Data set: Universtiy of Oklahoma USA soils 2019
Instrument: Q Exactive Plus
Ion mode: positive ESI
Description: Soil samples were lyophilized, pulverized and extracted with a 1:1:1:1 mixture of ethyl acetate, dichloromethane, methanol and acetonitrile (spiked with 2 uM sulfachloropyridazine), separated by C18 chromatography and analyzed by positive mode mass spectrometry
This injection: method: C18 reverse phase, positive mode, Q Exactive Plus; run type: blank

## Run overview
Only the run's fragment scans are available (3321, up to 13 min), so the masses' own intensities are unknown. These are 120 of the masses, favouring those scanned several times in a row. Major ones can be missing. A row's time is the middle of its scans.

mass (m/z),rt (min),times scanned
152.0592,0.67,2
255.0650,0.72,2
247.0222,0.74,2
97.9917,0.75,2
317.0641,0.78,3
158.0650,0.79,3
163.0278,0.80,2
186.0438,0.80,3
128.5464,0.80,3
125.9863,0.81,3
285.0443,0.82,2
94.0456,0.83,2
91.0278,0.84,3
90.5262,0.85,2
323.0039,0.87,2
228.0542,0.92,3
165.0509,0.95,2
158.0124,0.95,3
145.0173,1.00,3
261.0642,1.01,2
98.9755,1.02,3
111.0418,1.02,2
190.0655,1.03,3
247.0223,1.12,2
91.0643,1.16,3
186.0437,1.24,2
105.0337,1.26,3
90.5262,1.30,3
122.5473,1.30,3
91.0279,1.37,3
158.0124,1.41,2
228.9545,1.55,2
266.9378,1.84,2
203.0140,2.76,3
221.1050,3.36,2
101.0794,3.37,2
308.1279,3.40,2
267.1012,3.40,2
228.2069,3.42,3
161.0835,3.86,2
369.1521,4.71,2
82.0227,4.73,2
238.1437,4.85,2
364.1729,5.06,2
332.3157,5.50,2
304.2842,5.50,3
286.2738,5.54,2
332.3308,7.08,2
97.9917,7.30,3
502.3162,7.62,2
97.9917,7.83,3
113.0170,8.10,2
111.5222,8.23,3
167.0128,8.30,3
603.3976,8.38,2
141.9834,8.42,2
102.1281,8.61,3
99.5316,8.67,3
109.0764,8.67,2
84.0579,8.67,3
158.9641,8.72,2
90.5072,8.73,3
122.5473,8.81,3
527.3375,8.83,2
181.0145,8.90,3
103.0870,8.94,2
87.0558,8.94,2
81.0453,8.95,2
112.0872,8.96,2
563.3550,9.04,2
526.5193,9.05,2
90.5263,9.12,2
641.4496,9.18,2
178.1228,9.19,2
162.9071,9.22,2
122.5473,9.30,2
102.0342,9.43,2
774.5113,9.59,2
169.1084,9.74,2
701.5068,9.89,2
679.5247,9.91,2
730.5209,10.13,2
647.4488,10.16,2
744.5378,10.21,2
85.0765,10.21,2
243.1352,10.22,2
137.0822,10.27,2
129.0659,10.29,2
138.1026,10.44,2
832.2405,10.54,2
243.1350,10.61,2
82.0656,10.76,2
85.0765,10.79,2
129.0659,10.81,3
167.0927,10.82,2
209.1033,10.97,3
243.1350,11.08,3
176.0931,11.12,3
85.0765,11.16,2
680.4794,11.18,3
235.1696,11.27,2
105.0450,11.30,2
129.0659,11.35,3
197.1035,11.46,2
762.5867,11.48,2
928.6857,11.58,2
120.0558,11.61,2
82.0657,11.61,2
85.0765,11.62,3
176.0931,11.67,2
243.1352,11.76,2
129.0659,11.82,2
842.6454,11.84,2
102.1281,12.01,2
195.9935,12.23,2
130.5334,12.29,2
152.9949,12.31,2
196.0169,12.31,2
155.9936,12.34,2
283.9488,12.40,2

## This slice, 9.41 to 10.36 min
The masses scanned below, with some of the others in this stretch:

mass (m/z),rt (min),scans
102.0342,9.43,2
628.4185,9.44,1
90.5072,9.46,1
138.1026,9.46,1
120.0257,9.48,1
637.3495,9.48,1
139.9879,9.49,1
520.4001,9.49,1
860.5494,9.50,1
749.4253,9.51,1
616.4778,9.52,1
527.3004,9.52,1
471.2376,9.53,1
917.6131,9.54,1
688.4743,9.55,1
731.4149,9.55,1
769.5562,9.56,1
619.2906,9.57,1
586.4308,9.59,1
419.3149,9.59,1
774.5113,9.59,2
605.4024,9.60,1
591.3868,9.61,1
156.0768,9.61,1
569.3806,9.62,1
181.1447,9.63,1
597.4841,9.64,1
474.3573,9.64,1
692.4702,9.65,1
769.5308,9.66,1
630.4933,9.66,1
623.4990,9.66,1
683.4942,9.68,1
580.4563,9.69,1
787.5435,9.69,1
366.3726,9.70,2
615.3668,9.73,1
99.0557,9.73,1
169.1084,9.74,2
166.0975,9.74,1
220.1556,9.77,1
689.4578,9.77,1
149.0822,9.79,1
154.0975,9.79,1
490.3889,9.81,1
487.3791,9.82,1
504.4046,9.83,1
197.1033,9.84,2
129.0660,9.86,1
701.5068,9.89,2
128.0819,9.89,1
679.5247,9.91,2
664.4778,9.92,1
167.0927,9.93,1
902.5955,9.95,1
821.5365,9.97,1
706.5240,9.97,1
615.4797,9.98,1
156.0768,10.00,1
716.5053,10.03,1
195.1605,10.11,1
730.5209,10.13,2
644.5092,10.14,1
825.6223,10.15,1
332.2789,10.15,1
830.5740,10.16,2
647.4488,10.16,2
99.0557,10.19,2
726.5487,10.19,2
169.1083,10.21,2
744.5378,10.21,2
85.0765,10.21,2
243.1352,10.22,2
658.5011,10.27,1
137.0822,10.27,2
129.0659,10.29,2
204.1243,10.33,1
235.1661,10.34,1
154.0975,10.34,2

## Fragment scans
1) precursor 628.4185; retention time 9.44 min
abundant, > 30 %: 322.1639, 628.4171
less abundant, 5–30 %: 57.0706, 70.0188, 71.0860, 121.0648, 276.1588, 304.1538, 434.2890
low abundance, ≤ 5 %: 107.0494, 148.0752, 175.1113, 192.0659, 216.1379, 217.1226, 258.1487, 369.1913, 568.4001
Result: Formula candidates: C35H59NNaO7+ 0.14. Small ions: 71.0860 C5H11+, 57.0706 C4H9+.

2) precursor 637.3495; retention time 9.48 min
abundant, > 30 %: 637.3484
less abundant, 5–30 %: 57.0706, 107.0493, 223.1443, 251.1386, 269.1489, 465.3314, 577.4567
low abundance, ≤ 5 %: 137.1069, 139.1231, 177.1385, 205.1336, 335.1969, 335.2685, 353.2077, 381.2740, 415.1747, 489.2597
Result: Small ions: 139.1231 C8H15N2+, 137.1069 C8H13N2+, 107.0493 C7H7O+, 57.0706 C4H9+.

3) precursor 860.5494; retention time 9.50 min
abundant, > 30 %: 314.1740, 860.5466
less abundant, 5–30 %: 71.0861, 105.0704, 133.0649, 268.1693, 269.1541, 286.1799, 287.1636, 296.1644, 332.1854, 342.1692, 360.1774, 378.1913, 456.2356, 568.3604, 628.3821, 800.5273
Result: Precursor loses C2H4O2 to 800.5273. Small ions: 105.0704 C8H9+, 71.0861 C5H11+.

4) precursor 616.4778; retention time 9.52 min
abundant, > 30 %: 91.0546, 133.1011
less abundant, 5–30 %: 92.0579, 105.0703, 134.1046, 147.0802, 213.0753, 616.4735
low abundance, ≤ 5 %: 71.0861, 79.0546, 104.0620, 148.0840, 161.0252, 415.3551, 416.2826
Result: Small ions: 133.1011 C10H13+, 105.0703 C8H9+, 91.0546 C7H7+.

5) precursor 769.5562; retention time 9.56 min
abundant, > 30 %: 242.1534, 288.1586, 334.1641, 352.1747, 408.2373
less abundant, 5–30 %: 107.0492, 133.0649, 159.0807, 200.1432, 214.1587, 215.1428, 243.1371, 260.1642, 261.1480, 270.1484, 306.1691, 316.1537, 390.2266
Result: Small ions: 107.0492 C7H7O+.

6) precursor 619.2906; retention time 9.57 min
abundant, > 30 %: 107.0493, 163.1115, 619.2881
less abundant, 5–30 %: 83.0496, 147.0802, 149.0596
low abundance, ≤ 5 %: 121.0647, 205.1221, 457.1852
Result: Formula candidates: C36H43O9+ 0.58. If right, neutral C36H42O9, [M+H]+. Small ions: 107.0493 C7H7O+, 83.0496 C5H7O+.

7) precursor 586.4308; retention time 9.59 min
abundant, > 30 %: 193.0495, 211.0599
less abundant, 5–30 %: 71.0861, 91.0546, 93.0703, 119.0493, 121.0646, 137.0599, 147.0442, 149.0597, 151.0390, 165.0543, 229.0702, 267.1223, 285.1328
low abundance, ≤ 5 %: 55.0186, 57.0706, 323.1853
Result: Fragment formulas: 267.1223 C14H19O5+, 211.0599 C10H11O5+, 193.0495 C10H9O4+, 165.0543 C9H9O3+, 147.0442 C9H7O2+, 137.0599 C8H9O2+. Best ion formula, uncertain: C32H60NO8+. (p = 0.62)

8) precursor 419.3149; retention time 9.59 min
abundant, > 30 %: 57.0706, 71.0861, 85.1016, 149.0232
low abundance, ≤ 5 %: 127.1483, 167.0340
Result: Fragment formulas: 149.0232 C8H5O3+, 71.0861 C5H11+. The ion is best explained as C26H43O4+.

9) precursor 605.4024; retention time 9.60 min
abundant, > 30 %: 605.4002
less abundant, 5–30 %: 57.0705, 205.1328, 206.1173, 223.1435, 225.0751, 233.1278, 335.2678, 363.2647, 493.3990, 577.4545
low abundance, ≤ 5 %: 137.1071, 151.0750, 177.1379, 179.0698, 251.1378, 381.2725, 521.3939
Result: Small ions: 137.1071 C8H13N2+, 57.0705 C4H9+.

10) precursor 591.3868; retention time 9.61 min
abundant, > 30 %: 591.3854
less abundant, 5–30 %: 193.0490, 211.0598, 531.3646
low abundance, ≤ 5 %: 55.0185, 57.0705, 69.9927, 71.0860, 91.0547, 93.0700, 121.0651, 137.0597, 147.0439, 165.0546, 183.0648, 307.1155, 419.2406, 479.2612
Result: Fragments: 531.3646 C30H52NaO6+, 419.2406 C22H36NaO6+, 211.0598 C10H11O5+, 193.0490 C10H9O4+. C32H56NaO8+; most likely C32H56O8 as [M+Na]+. No structure assigned. (p = 0.83)

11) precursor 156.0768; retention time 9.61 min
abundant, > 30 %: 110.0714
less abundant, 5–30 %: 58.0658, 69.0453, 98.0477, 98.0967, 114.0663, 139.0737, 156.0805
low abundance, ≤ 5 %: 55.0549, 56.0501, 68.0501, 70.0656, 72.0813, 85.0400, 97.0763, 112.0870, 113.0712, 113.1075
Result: Assigned ions: 114.0663 C4H8N3O+, 110.0714 C5H8N3+, 69.0453 C3H5N2+, 58.0658 C3H8N+. C6H10N3O2+; most likely C6H9N3O2 as [M+H]+. No structure assigned. (p = 0.86).
Candidates for C6H9N3O2 [M+H]+, with the chance of each:
- histidine, NC(Cc1c[nH]cn1)C(=O)O, p=13%
- 3-(1-Pyrazolyl)-alanine, NC(Cn1cccn1)C(=O)O, p=7%
- 2-(pyrazol-1-ylamino)propanoic acid, CC(Nn1cccn1)C(=O)O, p=7%
- something else, p=73%

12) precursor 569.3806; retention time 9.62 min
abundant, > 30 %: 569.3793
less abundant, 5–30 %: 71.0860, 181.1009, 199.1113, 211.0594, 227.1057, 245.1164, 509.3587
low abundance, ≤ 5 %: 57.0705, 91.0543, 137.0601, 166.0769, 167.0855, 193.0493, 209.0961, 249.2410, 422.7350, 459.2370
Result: Precursor loses C2H4O2 to 509.3587. Small ions: 91.0543 C7H7+, 71.0860 C5H11+, 57.0705 C4H9+.

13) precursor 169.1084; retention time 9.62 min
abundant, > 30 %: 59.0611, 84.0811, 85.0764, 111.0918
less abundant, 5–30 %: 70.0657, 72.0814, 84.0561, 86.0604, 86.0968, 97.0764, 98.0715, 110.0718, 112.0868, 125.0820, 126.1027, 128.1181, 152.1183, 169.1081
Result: Fragments: 111.0918 C6H11N2+, 85.0764 C4H9N2+, 59.0611 C2H7N2+. Ion formula C7H13N4O+; adduct and structure open. (p = 0.98)

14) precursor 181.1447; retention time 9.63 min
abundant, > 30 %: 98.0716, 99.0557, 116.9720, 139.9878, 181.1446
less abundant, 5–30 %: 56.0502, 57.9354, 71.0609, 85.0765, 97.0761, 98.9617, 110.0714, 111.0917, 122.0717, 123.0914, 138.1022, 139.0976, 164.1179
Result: Ion formula C9H17N4+; adduct and structure open. A better scan would help confirm this.

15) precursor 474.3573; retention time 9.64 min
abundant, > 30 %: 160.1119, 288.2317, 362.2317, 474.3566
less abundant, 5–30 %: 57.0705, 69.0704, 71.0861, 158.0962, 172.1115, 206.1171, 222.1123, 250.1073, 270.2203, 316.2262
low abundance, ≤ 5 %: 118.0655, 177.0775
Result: Assigned product ions: 362.2317 C21H32NO4+, 288.2317 C19H30NO+. Ion formula C29H48NO4+; adduct and structure open. (p = 0.97)

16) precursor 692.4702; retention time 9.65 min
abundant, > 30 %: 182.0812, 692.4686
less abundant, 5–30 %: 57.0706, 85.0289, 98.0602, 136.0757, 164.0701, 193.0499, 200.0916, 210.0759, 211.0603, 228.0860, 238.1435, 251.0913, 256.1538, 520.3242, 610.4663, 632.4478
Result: Small ions: 136.0757 C8H10NO+, 98.0602 C5H8NO+, 85.0289 C4H5O2+, 57.0706 C4H9+.

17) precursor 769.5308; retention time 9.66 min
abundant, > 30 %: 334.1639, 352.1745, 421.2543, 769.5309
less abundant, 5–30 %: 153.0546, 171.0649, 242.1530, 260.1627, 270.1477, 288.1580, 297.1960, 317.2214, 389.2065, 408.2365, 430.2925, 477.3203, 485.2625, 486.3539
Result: Unassigned.

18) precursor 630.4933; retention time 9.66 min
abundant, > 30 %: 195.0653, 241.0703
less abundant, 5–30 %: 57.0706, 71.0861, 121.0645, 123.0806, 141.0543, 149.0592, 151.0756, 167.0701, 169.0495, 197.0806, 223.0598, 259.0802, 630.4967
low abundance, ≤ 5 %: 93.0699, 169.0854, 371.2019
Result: Assigned ions: 241.0703 C11H13O6+, 195.0653 C10H11O4+, 151.0756 C9H11O2+. C35H68NO8+; most likely C35H64O8 as [M+NH4]+. No structure assigned. (p = 0.78)

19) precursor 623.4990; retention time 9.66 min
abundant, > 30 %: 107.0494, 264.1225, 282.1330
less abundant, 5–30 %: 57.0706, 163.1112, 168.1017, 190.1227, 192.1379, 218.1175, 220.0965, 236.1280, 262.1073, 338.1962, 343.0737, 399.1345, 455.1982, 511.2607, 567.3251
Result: Formula candidates: C36H67N2O6+ 0.45. Small ions: 107.0494 C7H7O+, 57.0706 C4H9+.

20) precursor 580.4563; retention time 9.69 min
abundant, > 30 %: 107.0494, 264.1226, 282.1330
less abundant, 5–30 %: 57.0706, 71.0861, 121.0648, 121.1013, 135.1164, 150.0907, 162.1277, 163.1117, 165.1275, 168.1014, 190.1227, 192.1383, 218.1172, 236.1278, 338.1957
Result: Fragments: 282.1330 C14H20NO5+, 264.1226 C14H18NO4+, 192.1383 C12H18NO+, 190.1227 C12H16NO+, 163.1117 C11H15O+, 107.0494 C7H7O+. Best ion formula, uncertain: C34H62NO6+. (p = 0.76)

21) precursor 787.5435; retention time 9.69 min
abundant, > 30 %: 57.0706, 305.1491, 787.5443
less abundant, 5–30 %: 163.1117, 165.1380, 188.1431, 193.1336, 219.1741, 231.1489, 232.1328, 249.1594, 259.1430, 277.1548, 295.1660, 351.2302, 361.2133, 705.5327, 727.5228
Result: Precursor loses C2H4O2 to 727.5228. Small ions: 57.0706 C4H9+.

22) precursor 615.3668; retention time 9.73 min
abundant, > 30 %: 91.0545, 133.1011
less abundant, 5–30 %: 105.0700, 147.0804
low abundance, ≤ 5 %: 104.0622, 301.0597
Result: Small ions: 133.1011 C10H13+, 105.0700 C8H9+, 91.0545 C7H7+.

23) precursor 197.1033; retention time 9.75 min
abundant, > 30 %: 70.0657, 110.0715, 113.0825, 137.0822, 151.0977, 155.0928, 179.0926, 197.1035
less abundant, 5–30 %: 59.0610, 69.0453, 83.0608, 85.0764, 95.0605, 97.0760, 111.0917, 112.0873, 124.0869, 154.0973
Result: Fragment formulas: 151.0977 C7H11N4+, 113.0825 C4H9N4+, 110.0715 C5H8N3+. Best ion formula, uncertain: C8H13N4O2+. (p = 0.77)

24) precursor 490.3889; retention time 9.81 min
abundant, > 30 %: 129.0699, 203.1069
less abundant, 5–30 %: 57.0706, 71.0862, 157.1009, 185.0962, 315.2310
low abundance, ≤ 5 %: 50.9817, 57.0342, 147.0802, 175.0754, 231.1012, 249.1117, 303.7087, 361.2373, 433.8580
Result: Assigned ions: 203.1069 C13H15O2+, 157.1009 C12H13+, 129.0699 C10H9+. Best ion formula, uncertain: C30H52NO4+. (p = 0.86)

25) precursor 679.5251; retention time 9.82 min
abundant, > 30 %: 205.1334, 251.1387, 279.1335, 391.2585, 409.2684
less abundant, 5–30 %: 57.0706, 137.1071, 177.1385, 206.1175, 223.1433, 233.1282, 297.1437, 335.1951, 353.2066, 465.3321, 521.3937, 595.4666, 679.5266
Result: Small ions: 137.1071 C8H13N2+, 57.0706 C4H9+.

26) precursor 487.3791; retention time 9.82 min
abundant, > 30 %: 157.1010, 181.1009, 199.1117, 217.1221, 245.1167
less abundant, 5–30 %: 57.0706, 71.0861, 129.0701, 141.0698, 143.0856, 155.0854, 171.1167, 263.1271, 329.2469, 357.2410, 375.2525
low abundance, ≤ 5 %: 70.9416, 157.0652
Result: Fragments: 245.1167 C15H17O3+, 217.1221 C14H17O2+, 199.1117 C14H15O+. Best ion formula, uncertain: C31H51O4+. (p = 0.78)

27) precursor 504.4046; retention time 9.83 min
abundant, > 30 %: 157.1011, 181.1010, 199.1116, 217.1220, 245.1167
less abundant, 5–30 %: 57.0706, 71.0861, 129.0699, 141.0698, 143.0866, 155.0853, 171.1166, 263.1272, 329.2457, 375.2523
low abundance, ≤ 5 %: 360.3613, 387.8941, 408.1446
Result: C31H54NO4+; most likely C31H50O4 as [M+NH4]+. No structure assigned. (p = 0.86)

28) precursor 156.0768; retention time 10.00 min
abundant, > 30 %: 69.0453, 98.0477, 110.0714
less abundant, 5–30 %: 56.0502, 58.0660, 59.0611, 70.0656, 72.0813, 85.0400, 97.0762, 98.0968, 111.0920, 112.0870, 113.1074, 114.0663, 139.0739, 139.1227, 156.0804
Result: C6H10N3O2+; most likely C6H9N3O2 as [M+H]+. No structure assigned. (p = 0.85).
Candidates for C6H9N3O2 [M+H]+, with the chance of each:
- histidine, NC(Cc1c[nH]cn1)C(=O)O, p=13%
- 3-(1-Pyrazolyl)-alanine, NC(Cn1cccn1)C(=O)O, p=7%
- 2-(pyrazol-1-ylamino)propanoic acid, CC(Nn1cccn1)C(=O)O, p=7%
- something else, p=73%

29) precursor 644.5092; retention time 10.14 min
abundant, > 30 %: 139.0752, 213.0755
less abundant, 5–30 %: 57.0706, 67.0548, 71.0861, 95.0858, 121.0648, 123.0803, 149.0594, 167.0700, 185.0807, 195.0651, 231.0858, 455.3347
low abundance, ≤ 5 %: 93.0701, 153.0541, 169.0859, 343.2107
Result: Fragment formulas: 213.0755 C10H13O5+, 167.0700 C9H11O3+, 139.0752 C8H11O2+. C36H70NO8+; most likely C36H66O8 as [M+NH4]+. No structure assigned. (p = 0.96)

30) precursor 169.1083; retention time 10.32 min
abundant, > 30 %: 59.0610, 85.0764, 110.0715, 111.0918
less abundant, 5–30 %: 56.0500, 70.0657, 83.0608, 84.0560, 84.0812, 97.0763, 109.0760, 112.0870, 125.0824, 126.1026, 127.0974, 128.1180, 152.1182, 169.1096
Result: Assigned product ions: 111.0918 C6H11N2+, 110.0715 C5H8N3+, 85.0764 C4H9N2+, 84.0812 C5H10N+, 84.0560 C3H6N3+, 59.0610 C2H7N2+. Ion formula C7H13N4O+; adduct and structure open. (p = 0.98)

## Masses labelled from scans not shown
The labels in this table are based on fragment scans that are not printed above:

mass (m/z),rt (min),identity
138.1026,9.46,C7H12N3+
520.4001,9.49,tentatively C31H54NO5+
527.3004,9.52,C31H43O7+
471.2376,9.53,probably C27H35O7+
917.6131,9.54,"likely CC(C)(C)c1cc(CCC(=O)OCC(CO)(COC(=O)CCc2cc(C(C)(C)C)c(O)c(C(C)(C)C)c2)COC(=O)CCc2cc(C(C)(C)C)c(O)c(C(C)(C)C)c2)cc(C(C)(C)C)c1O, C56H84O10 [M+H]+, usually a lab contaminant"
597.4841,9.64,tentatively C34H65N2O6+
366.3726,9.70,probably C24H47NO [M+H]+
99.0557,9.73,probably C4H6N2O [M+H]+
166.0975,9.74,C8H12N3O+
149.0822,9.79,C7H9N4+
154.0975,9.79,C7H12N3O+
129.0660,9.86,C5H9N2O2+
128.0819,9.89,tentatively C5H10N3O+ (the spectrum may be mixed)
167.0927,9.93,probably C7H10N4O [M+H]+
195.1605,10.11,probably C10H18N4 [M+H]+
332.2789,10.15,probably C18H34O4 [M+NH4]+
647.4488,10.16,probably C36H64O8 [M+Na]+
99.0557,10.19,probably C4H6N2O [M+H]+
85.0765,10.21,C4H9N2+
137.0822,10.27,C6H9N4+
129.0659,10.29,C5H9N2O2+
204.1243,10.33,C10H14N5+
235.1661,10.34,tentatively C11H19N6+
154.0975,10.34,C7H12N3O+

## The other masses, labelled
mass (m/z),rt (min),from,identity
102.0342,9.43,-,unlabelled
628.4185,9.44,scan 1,unlabelled
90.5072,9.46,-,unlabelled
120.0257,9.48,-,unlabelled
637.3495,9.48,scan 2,unlabelled
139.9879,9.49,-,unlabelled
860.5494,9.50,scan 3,unlabelled
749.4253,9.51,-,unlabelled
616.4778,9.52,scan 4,unlabelled
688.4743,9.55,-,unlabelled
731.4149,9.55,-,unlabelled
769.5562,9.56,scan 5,unlabelled
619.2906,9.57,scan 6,unlabelled
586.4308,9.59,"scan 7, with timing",probably [M+NH4]+ of the molecule that gives 591.3868 (C32H56O8)
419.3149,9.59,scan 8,C26H43O4+
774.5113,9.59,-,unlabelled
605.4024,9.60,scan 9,unlabelled
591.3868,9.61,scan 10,probably C32H56O8 [M+Na]+
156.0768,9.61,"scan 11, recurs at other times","probably C6H9N3O2 [M+H]+ (perhaps background, or a peak's tail)"
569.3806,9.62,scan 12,unlabelled
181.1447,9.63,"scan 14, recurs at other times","probably C9H17N4+ (perhaps background, or a peak's tail)"
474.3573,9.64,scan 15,C29H48NO4+
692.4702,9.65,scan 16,unlabelled
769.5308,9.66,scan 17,unlabelled
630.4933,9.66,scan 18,probably C35H64O8 [M+NH4]+
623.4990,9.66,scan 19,unlabelled
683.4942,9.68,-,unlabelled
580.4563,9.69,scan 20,tentatively C34H62NO6+
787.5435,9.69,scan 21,unlabelled
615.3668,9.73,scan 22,unlabelled
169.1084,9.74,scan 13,C7H13N4O+
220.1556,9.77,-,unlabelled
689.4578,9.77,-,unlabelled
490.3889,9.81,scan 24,tentatively C30H52NO4+
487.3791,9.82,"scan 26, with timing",probably [M+H]+ of the molecule that gives 504.4046 (C31H50O4)
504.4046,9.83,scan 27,probably C31H50O4 [M+NH4]+
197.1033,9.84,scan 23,tentatively C8H13N4O2+
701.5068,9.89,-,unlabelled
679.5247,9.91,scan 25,unlabelled
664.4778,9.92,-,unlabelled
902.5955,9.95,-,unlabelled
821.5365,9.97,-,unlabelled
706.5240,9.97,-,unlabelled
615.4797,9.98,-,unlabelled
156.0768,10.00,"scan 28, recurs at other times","probably C6H9N3O2 [M+H]+ (perhaps background, or a peak's tail)"
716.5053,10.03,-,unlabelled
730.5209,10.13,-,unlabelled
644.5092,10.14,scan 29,probably C36H66O8 [M+NH4]+
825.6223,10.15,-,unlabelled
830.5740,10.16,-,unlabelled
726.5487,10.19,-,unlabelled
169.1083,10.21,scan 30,C7H13N4O+
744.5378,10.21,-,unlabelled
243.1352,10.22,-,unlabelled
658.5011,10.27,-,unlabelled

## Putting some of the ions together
- At 9.61 min, 2 masses probably come from one molecule, C32H56O8: 591.3868 [M+Na]+ and 586.4308 [M+NH4]+.
- At 9.83 min, 2 masses probably come from one molecule, C31H50O4: 504.4046 [M+NH4]+ and 487.3791 [M+H]+.